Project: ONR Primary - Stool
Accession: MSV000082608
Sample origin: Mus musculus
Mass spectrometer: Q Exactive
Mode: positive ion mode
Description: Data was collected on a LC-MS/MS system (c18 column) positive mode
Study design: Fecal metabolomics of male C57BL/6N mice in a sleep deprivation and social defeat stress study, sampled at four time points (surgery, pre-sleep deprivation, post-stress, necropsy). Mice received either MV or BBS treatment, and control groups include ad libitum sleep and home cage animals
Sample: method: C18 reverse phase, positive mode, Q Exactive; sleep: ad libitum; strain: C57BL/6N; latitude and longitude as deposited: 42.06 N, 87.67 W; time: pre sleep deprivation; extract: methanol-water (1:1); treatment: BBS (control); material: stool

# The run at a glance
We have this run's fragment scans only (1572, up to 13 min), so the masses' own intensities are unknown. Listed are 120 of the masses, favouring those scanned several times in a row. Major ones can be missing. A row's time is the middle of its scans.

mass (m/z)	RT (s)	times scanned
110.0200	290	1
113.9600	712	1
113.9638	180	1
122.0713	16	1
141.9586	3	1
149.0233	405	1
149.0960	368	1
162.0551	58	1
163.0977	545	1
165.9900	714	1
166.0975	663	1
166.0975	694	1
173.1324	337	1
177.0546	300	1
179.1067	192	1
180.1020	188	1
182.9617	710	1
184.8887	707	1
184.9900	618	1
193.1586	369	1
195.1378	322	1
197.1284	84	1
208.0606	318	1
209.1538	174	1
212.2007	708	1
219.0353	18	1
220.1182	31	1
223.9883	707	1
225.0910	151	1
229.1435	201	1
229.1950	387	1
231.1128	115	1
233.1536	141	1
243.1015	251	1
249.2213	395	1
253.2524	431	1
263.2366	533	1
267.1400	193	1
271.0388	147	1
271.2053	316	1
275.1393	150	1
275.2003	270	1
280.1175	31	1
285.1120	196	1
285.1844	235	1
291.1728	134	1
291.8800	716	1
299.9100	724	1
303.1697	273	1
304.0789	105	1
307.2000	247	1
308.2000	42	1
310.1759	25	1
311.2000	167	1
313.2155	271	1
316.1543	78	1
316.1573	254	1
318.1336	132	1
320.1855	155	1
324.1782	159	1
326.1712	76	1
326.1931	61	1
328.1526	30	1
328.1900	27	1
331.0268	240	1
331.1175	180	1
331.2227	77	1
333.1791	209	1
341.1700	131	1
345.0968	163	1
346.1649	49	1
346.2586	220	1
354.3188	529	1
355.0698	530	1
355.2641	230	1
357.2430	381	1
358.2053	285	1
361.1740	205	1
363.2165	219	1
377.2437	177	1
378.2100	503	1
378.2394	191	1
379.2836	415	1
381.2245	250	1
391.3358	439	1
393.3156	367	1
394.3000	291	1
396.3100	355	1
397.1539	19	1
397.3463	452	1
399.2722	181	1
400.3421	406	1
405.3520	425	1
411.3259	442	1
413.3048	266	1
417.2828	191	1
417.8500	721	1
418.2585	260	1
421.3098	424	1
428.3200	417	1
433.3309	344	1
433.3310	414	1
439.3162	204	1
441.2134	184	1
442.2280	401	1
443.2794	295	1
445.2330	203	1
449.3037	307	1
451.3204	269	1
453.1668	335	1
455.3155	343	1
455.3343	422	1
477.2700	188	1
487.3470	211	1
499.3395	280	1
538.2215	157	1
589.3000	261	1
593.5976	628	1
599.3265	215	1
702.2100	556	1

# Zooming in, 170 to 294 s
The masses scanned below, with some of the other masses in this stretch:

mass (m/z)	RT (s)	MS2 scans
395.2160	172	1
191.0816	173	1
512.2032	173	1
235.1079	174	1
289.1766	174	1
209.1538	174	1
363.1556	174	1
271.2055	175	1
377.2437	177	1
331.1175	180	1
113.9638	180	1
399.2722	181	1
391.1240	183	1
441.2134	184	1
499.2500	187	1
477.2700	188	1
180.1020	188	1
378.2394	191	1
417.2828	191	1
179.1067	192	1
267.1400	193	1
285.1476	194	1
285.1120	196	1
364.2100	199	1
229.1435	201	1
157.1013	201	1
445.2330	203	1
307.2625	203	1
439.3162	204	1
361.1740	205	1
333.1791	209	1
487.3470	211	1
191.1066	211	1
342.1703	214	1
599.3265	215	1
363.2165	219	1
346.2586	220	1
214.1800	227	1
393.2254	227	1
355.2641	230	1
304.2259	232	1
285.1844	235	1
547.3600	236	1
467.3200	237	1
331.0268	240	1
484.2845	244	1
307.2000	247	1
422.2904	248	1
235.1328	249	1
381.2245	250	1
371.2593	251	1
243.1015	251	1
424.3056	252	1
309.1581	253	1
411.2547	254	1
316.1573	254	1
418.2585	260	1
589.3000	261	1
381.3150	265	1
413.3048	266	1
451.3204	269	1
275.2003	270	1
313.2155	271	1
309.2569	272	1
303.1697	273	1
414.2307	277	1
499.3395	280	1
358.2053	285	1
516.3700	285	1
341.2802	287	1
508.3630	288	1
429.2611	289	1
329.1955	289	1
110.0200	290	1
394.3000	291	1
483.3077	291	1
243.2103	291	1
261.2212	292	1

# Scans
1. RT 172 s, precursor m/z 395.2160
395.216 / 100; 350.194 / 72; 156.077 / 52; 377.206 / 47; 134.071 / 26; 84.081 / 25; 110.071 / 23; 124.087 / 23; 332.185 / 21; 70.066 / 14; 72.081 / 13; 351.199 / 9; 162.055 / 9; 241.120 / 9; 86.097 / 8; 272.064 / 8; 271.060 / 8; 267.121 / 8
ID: C18H32N2NaO6+; most likely C18H32N2O6 as [M+Na]+. No structure assigned. (p = 0.88). Likely class: Carboxylic acids and derivatives. This ion alone may not settle the call.
Annotated peaks: 395.216 precursor; 377.206 C18H30N2NaO5+; 350.194 C17H29NNaO5+; 267.121 C12H20NaO5+; 162.055 C9H8NO2+; 86.097 C5H12N+; 84.081 C5H10N+; 72.081 C4H10N+; 70.066 C4H8N+

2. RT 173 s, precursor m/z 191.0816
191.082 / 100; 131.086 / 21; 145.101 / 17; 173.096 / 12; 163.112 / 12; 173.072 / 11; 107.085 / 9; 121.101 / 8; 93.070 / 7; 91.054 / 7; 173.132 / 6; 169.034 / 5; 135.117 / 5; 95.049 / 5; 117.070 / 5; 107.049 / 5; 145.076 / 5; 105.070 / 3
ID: Ion formula C10H11N2O2+; adduct and structure open. A better scan would help confirm this.

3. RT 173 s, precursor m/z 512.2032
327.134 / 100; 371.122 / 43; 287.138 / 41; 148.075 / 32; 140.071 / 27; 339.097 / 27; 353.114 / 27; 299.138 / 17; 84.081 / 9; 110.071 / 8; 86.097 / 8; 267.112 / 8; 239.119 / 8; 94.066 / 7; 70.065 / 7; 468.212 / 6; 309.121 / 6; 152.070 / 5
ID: Tentative composition C26H30N3O8+. (p = 0.75).
Annotated peaks: 468.212 C25H30N3O6+; 353.114 C19H17N2O5+; 339.097 C18H15N2O5+; 327.134 C18H19N2O4+; 299.138 C17H19N2O3+; 287.138 C16H19N2O3+; 267.112 C16H15N2O2+; 239.119 C15H15N2O+; 152.070 C8H10NO2+; 148.075 C9H10NO+; 140.071 C7H10NO2+; 110.071 C5H8N3+; 94.066 C6H8N+; 86.097 C5H12N+; 84.081 C5H10N+; 70.065 C4H8N+

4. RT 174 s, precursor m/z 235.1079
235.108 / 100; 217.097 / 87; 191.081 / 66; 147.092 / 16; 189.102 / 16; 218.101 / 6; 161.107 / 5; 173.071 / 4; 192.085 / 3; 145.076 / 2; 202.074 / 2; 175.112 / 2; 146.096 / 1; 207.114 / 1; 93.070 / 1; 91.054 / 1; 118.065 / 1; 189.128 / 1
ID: [M+H]+ of C12H14N2O3; best candidate, uncertain: 4-(2-hydroxyethyl)-6,7-dimethyl-1H-quinoxaline-2,3-dione, Cc1cc2[nH]c(=O)c(=O)n(CCO)c2cc1C. (p = 0.56).
Annotated peaks: 235.108 precursor; 217.097 C12H13N2O2+; 191.081 C10H11N2O2+; 189.102 C11H13N2O+; 173.071 C10H9N2O+; 161.107 C10H13N2+; 147.092 C9H11N2+
Candidates for C12H14N2O3 [M+H]+, with the chance of each: 4-(2-hydroxyethyl)-6,7-dimethyl-1H-quinoxaline-2,3-dione, Cc1cc2[nH]c(=O)c(=O)n(CCO)c2cc1C: 0.56; none of these: 0.44

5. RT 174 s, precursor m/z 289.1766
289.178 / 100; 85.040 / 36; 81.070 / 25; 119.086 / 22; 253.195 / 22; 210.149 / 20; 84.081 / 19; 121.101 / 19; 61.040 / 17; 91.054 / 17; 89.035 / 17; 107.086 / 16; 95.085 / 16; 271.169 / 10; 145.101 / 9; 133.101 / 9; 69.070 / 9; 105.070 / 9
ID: Candidate ion formulas, none certain: C13H25N2O5+, score 0.68. Top candidate: [M+H]+ of C13H24N2O5. Under C13H25N2O5+: assigned ions: 210.149 C12H20NO2+, 145.101 C11H13+, 133.101 C10H13+, 121.101 C9H13+, 119.086 C9H11+, 107.086 C8H11+, 105.070 C8H9+, 95.085 C7H11+, 91.054 C7H7+, 89.035 C2H5N2O2+, 85.040 C3H5N2O+, 84.081 C5H10N+, 81.070 C6H9+, 69.070 C5H9+. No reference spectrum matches.

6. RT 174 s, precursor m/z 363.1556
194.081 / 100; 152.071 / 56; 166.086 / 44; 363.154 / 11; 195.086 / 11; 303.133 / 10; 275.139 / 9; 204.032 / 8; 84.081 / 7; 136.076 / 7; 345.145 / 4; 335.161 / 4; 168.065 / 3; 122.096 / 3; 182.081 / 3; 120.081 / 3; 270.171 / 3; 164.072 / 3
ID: Tentative composition C18H23N2O6+. (p = 0.50).
Annotated peaks: 363.154 precursor; 345.145 C18H21N2O5+; 303.133 C16H19N2O4+; 275.139 C15H19N2O3+; 194.081 C10H12NO3+; 166.086 C9H12NO2+; 152.071 C8H10NO2+; 136.076 C8H10NO+; 84.081 C5H10N+

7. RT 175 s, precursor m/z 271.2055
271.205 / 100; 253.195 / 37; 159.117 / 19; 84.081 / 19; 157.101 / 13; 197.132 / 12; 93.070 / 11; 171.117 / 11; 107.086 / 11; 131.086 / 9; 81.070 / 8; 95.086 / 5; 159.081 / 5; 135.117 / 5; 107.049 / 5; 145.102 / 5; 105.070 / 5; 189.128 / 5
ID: Mass differences fit H2O to 253.195. Low-mass fragments fit 171.117 C13H15+, 159.117 C12H15+, 157.101 C12H13+, 145.102 C11H13+, 135.117 C10H15+, 131.086 C10H11+, 107.086 C8H11+, 107.049 C7H7O+, 105.070 C8H9+, 95.086 C7H11+, 93.070 C7H9+, 81.070 C6H9+. Formula: undetermined. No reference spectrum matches.

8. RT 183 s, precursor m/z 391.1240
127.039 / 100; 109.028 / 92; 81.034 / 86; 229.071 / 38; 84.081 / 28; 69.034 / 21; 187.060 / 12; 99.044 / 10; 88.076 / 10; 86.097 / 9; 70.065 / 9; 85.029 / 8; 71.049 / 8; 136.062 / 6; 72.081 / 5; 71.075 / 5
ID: Mass differences fit C6H10O5 to 229.071. Low-mass fragments fit 136.062 C5H6N5+, 127.039 C6H7O3+, 109.028 C6H5O2+, 99.044 C5H7O2+, 88.076 C4H10NO+, 86.097 C5H12N+, 85.029 C4H5O2+, 84.081 C5H10N+, 81.034 C5H5O+, 72.081 C4H10N+, 71.049 C4H7O+, 70.065 C4H8N+, 69.034 C4H5O+. Candidate ion formulas, none certain: C17H19N4O7+, score 0.45. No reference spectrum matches.

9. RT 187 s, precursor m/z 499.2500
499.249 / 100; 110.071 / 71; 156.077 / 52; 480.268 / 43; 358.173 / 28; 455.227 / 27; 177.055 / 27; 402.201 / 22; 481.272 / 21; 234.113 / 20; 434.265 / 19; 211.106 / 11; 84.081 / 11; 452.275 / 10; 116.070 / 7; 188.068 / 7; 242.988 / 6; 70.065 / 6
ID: Low-mass fragments fit 156.077 C6H10N3O2+, 116.070 C5H10NO2+, 110.071 C5H8N3+, 84.081 C5H10N+, 70.065 C4H8N+. Formula: undetermined. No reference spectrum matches.

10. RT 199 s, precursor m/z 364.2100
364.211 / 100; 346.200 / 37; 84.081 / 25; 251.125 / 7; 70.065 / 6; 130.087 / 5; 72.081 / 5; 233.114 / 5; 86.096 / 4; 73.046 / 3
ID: C18H31NNaO5+; most likely C18H31NO5 as [M+Na]+. No structure assigned. (p = 0.93). Likely class: Carboxylic acids and derivatives.
Annotated peaks: 364.211 precursor; 346.200 C18H29NNaO4+; 251.125 C12H20NaO4+; 233.114 C12H18NaO3+; 130.087 C6H12NO2+; 86.096 C5H12N+; 84.081 C5H10N+; 72.081 C4H10N+; 70.065 C4H8N+

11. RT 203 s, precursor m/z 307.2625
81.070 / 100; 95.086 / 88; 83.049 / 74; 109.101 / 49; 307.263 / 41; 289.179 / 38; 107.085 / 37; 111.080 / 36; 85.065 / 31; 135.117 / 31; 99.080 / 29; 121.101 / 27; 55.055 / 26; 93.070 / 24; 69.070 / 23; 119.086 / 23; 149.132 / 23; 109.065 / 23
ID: C20H35O2+; most likely C20H34O2 as [M+H]+. No structure assigned. (p = 0.77).
Annotated peaks: 307.263 precursor; 149.132 C11H17+; 135.117 C10H15+; 121.101 C9H13+; 119.086 C9H11+; 111.080 C7H11O+; 109.101 C8H13+; 109.065 C7H9O+; 107.085 C8H11+; 99.080 C6H11O+; 95.086 C7H11+; 93.070 C7H9+; 85.065 C5H9O+; 83.049 C5H7O+; 81.070 C6H9+; 69.070 C5H9+; 55.055 C4H7+

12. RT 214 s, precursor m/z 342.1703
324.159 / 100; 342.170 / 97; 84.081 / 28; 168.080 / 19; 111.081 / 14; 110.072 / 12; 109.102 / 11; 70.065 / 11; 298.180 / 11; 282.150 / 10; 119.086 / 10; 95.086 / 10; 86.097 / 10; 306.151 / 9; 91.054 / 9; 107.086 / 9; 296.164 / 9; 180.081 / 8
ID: Ion formula C20H24NO4+; adduct and structure open. (p = 0.99).
Annotated peaks: 342.170 precursor; 324.159 C20H22NO3+; 298.180 C19H24NO2+; 296.164 C19H22NO2+; 282.150 C18H20NO2+; 180.081 C13H10N+; 168.080 C12H10N+; 119.086 C9H11+; 111.081 C7H11O+; 109.102 C8H13+; 107.086 C8H11+; 95.086 C7H11+; 91.054 C7H7+; 86.097 C5H12N+; 84.081 C5H10N+; 70.065 C4H8N+

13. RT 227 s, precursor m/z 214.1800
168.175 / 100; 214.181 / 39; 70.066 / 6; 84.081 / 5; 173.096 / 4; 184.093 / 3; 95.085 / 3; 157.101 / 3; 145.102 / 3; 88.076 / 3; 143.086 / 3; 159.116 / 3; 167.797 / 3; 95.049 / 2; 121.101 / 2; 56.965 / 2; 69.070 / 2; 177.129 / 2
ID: C12H24NO2+; most likely C12H23NO2 as [M+H]+. No structure assigned. (p = 0.98). Likely class: Carboxylic acids and derivatives.
Annotated peaks: 214.181 precursor; 168.175 C11H22N+; 84.081 C5H10N+; 70.066 C4H8N+
Candidates for C12H23NO2 [M+H]+, with the chance of each: 1-heptylpyrrolidine-2-carboxylic acid, CCCCCCCN1CCCC1C(=O)O: 0.10; none of these: 0.90

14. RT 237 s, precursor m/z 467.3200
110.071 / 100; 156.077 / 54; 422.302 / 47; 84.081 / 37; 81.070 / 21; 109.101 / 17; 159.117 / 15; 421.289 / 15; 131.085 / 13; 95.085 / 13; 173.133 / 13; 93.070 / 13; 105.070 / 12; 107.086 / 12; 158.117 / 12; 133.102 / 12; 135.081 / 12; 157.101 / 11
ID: Low-mass fragments fit 173.133 C13H17+, 159.117 C12H15+, 157.101 C12H13+, 156.077 C6H10N3O2+, 135.081 C9H11O+, 133.102 C10H13+, 131.085 C10H11+, 109.101 C8H13+, 107.086 C8H11+, 105.070 C8H9+, 95.085 C7H11+, 93.070 C7H9+, 84.081 C5H10N+, 81.070 C6H9+. Formula: undetermined. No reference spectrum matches.

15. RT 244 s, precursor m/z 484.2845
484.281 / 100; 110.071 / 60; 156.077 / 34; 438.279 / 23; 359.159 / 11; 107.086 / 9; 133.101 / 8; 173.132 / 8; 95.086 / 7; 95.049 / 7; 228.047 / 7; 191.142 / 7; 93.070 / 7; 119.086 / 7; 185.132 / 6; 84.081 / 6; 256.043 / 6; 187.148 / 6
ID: Mass differences fit CH2O2 to 438.279. Low-mass fragments fit 173.132 C13H17+, 156.077 C6H10N3O2+, 133.101 C10H13+, 119.086 C9H11+, 110.071 C5H8N3+, 107.086 C8H11+, 95.086 C7H11+, 93.070 C7H9+, 84.081 C5H10N+. Candidate ion formulas, none certain: C24H42N3O5S+, score 0.13. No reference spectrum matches.

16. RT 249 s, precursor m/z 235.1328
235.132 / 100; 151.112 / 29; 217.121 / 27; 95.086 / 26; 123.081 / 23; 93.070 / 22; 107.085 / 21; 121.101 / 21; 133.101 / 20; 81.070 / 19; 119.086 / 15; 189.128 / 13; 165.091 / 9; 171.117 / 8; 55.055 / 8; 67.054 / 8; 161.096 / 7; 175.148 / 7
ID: Mass differences fit H2O to 217.121, CH2O2 to 189.128, CH2O2 + H2O to 171.117. Low-mass fragments fit 171.117 C13H15+, 133.101 C10H13+, 123.081 C8H11O+, 121.101 C9H13+, 119.086 C9H11+, 107.085 C8H11+, 95.086 C7H11+, 93.070 C7H9+, 81.070 C6H9+, 67.054 C5H7+, 55.055 C4H7+. Formula: undetermined. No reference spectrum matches.

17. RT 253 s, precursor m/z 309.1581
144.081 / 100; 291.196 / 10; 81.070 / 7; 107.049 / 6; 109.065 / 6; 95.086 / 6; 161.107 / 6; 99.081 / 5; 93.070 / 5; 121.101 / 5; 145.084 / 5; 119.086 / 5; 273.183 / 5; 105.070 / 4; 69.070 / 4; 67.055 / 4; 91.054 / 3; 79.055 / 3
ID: C19H21N2O2+; most likely C19H20N2O2 as [M+H]+. No structure assigned. (p = 0.73).
Annotated peaks: 161.107 C10H13N2+; 144.081 C10H10N+; 121.101 C9H13+; 119.086 C9H11+; 109.065 C7H9O+; 107.049 C7H7O+; 105.070 C8H9+; 99.081 C6H11O+; 95.086 C7H11+; 93.070 C7H9+; 81.070 C6H9+; 69.070 C5H9+; 67.055 C5H7+

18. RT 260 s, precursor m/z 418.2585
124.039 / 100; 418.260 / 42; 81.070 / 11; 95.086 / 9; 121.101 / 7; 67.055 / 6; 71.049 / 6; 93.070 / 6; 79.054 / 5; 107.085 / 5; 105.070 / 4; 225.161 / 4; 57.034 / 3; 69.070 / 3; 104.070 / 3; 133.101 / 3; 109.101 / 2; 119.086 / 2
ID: Formula C24H35NO5 ([M+H]+), rings plus double bonds: 8. No structure assigned.
Annotated peaks: 418.260 precursor; 124.039 C6H6NO2+; 121.101 C9H13+; 107.085 C8H11+; 105.070 C8H9+; 95.086 C7H11+; 93.070 C7H9+; 81.070 C6H9+; 79.054 C6H7+; 71.049 C4H7O+; 67.055 C5H7+

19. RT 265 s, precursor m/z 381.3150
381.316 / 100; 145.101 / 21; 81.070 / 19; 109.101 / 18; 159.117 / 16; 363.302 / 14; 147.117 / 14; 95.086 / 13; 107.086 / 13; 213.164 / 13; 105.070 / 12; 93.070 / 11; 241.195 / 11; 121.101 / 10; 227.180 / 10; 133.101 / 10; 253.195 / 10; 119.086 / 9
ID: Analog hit: 22R-hydroxycholesterol (LMST01010086) | CC(C)CCC(O)C(C)C1CCC2C3CC=C4CC(O)CCC4(C)C3CCC12C | [M+H-H2O]+ | delta -4.0313 | -H4. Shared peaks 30, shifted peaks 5. That gives C27H41O+. The link is tentative.
Annotated peaks: 381.316 precursor; 253.195 C19H25+; 241.195 C18H25+; 227.180 C17H23+; 213.164 C16H21+; 159.117 C12H15+; 147.117 C11H15+; 145.101 C11H13+; 133.101 C10H13+; 121.101 C9H13+; 119.086 C9H11+; 109.101 C8H13+; 107.086 C8H11+; 105.070 C8H9+; 95.086 C7H11+; 93.070 C7H9+; 81.070 C6H9+

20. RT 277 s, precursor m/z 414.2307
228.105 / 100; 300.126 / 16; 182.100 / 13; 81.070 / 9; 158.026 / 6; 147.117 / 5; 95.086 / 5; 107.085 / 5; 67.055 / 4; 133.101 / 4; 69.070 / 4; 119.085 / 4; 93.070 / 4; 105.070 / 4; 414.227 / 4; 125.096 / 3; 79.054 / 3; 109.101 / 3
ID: Best formula C21H35NO5S as [M+H]+; not identified further.
Annotated peaks: 414.227 precursor; 300.126 C14H22NO4S+; 228.105 C11H18NO2S+; 182.100 C10H16NS+; 158.026 C6H8NO2S+; 147.117 C11H15+; 133.101 C10H13+; 107.085 C8H11+; 95.086 C7H11+; 81.070 C6H9+; 67.055 C5H7+

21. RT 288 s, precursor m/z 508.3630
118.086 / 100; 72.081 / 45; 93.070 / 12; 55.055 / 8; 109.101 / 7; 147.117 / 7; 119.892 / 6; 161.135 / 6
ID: Ion formula C29H50NO6+; adduct and structure open. (p = 0.98).
Annotated peaks: 147.117 C11H15+; 118.086 C5H12NO2+; 109.101 C8H13+; 93.070 C7H9+; 72.081 C4H10N+; 55.055 C4H7+

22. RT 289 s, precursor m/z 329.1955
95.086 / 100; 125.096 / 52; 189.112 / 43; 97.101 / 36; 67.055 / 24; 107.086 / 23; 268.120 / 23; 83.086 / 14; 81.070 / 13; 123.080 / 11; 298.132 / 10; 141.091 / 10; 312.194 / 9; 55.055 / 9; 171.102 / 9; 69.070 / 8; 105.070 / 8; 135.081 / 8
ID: C17H29O6+; most likely C17H28O6 as [M+H]+. No structure assigned. (p = 0.78).
Annotated peaks: 189.112 C9H17O4+; 171.102 C9H15O3+; 141.091 C8H13O2+; 135.081 C9H11O+; 125.096 C8H13O+; 123.080 C8H11O+; 107.086 C8H11+; 105.070 C8H9+; 97.101 C7H13+; 95.086 C7H11+; 83.086 C6H11+; 81.070 C6H9+; 69.070 C5H9+; 67.055 C5H7+; 55.055 C4H7+

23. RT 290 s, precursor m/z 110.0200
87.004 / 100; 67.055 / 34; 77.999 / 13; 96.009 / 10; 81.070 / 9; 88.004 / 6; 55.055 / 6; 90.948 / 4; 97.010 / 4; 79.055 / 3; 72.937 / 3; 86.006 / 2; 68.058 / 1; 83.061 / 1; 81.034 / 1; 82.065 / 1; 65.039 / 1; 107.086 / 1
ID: Formula: undetermined. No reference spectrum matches.

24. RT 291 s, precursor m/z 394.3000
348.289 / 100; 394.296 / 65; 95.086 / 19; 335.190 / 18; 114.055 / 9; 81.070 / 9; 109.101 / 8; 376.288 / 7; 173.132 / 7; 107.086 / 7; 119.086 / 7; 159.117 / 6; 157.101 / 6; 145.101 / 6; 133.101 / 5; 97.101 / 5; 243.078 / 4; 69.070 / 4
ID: Low-mass fragments fit 173.132 C13H17+, 159.117 C12H15+, 157.101 C12H13+, 145.101 C11H13+, 133.101 C10H13+, 119.086 C9H11+, 114.055 C5H8NO2+, 109.101 C8H13+, 107.086 C8H11+, 97.101 C7H13+, 95.086 C7H11+, 81.070 C6H9+. Formula: undetermined. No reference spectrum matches.

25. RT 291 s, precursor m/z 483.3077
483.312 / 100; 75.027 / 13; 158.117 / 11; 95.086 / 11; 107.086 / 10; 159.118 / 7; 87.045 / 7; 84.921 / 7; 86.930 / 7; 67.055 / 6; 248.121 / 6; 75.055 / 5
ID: Tentative composition C30H43O5+. A better scan would help confirm this.

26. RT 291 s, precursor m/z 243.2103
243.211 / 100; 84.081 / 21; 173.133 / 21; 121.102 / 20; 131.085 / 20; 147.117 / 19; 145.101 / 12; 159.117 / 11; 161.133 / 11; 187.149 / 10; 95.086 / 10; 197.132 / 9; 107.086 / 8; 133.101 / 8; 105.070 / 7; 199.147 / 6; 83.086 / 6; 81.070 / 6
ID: Mass differences fit C4H8 to 187.149. Low-mass fragments fit 161.133 C12H17+, 159.117 C12H15+, 147.117 C11H15+, 145.101 C11H13+, 133.101 C10H13+, 131.085 C10H11+, 121.102 C9H13+, 107.086 C8H11+, 105.070 C8H9+, 95.086 C7H11+, 83.086 C6H11+, 81.070 C6H9+. Formula: undetermined. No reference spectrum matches.

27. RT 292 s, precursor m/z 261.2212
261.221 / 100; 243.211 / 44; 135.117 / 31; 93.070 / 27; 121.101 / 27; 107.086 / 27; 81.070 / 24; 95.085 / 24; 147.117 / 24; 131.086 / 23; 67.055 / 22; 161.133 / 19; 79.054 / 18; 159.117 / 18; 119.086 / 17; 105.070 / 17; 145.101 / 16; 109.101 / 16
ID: A weak lead: FA 18:3, C18H30O2, [M+H-H2O]+. (p = 0.53).
Annotated peaks: 261.221 precursor; 243.211 C18H27+; 161.133 C12H17+; 159.117 C12H15+; 147.117 C11H15+; 145.101 C11H13+; 135.117 C10H15+; 131.086 C10H11+; 121.101 C9H13+; 119.086 C9H11+; 109.101 C8H13+; 107.086 C8H11+; 105.070 C8H9+; 95.085 C7H11+; 93.070 C7H9+; 81.070 C6H9+; 79.054 C6H7+; 67.055 C5H7+

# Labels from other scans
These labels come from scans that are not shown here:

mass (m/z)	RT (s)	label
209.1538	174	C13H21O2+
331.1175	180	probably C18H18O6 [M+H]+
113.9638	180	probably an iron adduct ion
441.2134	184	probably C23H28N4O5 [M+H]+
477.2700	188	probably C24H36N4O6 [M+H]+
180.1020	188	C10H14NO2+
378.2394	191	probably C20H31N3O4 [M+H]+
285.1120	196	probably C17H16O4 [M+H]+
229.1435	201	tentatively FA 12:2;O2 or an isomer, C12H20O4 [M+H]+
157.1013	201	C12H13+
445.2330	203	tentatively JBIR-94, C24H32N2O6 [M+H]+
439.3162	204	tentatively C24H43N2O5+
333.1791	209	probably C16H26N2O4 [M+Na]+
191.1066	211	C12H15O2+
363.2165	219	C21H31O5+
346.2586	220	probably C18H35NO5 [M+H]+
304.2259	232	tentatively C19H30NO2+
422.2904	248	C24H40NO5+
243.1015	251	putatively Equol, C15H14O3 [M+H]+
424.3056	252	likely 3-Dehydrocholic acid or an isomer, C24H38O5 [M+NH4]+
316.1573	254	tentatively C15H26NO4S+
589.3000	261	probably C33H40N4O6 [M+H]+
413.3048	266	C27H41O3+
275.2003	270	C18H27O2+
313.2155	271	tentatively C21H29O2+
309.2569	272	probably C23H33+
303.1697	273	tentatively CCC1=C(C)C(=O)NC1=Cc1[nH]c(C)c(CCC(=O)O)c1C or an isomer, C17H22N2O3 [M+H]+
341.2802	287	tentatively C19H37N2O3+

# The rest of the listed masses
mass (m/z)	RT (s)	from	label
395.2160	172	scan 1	probably C18H32N2O6 [M+Na]+
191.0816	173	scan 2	probably C10H11N2O2+
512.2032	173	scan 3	tentatively C26H30N3O8+
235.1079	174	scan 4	tentatively 4-(2-hydroxyethyl)-6,7-dimethyl-1H-quinoxaline-2,3-dione, C12H14N2O3 [M+H]+
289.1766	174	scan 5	unknown
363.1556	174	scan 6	tentatively C18H23N2O6+
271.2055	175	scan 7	unknown
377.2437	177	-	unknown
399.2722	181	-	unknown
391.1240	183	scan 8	unknown
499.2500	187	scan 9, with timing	probably [M+Na]+ of the molecule that gives 477.2700 (C24H36N4O6)
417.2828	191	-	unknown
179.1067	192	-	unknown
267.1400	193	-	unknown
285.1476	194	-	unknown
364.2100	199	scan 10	probably C18H31NO5 [M+Na]+
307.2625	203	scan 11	probably C20H34O2 [M+H]+
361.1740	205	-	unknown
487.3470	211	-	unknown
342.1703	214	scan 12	C20H24NO4+
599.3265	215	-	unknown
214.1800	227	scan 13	probably C12H23NO2 [M+H]+
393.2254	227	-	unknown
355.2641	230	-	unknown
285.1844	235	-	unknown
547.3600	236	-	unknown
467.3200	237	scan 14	unknown
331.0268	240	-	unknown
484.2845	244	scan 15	unknown
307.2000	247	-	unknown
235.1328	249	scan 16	unknown
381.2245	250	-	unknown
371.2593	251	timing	probably [M+H-2H2O]+ of the molecule that gives 424.3056 (likely 3-Dehydrocholic acid or an isomer)
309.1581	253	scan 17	probably C19H20N2O2 [M+H]+
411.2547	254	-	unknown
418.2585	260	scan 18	probably C24H35NO5 [M+H]+
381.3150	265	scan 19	C27H41O+
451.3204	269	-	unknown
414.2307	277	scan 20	probably C21H35NO5S [M+H]+
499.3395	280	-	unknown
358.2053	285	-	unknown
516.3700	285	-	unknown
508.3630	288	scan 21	C29H50NO6+
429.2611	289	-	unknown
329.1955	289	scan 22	probably C17H28O6 [M+H]+
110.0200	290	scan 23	unknown
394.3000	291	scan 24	unknown
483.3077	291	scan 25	tentatively C30H43O5+
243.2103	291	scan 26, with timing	probably [M+H-2H2O]+ of the molecule that gives 261.2212 (tentatively FA 18:3)
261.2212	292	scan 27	tentatively FA 18:3, C18H30O2 [M+H-H2O]+

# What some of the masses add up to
- At 188 s, 2 masses probably come from one molecule, C24H36N4O6: 477.2700 [M+H]+ and 499.2500 [M+Na]+.
- At 252 s, 2 masses probably come from one molecule, likely 3-Dehydrocholic acid or an isomer (C24H38O5): 424.3056 [M+NH4]+ and 371.2593 [M+H-2H2O]+.
- At 292 s, 2 masses probably come from one molecule, tentatively FA 18:3 (C18H30O2): 261.2212 [M+H-H2O]+ and 243.2103 [M+H-2H2O]+.